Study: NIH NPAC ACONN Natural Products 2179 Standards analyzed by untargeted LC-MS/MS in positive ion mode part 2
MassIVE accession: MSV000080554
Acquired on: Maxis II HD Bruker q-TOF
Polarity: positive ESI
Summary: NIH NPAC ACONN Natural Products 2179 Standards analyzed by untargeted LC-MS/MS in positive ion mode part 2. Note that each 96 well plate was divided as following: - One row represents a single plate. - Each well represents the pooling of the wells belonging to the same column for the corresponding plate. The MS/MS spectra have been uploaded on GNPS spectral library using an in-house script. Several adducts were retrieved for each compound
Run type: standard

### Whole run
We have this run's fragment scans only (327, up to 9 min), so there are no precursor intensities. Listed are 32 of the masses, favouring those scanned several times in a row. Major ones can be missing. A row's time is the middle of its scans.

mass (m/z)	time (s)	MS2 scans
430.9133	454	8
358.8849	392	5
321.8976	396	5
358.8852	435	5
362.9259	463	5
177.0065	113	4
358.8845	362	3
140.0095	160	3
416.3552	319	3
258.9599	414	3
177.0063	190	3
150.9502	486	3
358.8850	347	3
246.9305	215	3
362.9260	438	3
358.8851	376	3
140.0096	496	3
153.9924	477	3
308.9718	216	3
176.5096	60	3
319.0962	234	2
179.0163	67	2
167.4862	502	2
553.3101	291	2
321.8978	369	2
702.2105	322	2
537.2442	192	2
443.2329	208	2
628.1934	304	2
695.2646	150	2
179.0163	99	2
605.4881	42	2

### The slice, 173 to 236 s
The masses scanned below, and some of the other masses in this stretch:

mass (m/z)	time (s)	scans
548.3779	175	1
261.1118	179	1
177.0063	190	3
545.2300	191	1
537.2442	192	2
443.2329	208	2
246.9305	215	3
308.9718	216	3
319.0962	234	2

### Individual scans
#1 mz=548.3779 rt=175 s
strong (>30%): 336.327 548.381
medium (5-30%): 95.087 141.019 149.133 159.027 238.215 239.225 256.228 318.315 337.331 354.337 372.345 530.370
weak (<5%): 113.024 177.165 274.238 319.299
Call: Likely formula C28H53NO9 ([M+H]+, ion C28H54NO9+). Estimated probability 0.92.
Possible structures for C28H53NO9 [M+H]+ (probability): 11% CCCCC(C)C(OC(=O)CC(CC(=O)O)C(=O)O)C(O)CC(C)CCCCCCC(O)CC(O)C(C)N (in silico) | 7% CCCCC(C)C(O)C(CC(C)CCCCCCC(O)CC(O)C(C)N)OC(=O)CC(CC(=O)O)C(=O)O (in silico) | 82% other

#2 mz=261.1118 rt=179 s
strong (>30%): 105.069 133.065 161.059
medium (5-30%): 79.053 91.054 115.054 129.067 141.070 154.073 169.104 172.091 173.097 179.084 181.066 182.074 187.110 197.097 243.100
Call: The ion is C15H17O4+. Estimated probability 0.99.

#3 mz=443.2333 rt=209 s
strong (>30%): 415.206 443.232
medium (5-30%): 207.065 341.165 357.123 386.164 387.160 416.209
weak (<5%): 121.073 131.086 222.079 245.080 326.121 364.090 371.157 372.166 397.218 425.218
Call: The ion is C28H31N2O3+. Estimated probability 0.97.

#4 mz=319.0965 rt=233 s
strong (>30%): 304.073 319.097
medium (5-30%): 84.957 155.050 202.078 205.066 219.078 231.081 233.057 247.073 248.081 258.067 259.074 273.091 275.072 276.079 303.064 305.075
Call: Likely formula C20H14O4 ([M+H]+, ion C20H15O4+). Estimated probability 0.92. Likely class: Angucyclines.

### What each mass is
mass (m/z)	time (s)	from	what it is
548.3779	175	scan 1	probably C28H53NO9 [M+H]+
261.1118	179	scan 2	C15H17O4+
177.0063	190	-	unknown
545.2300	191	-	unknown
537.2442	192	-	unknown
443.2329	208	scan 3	C28H31N2O3+
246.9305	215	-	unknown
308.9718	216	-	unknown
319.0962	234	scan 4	probably C20H14O4 [M+H]+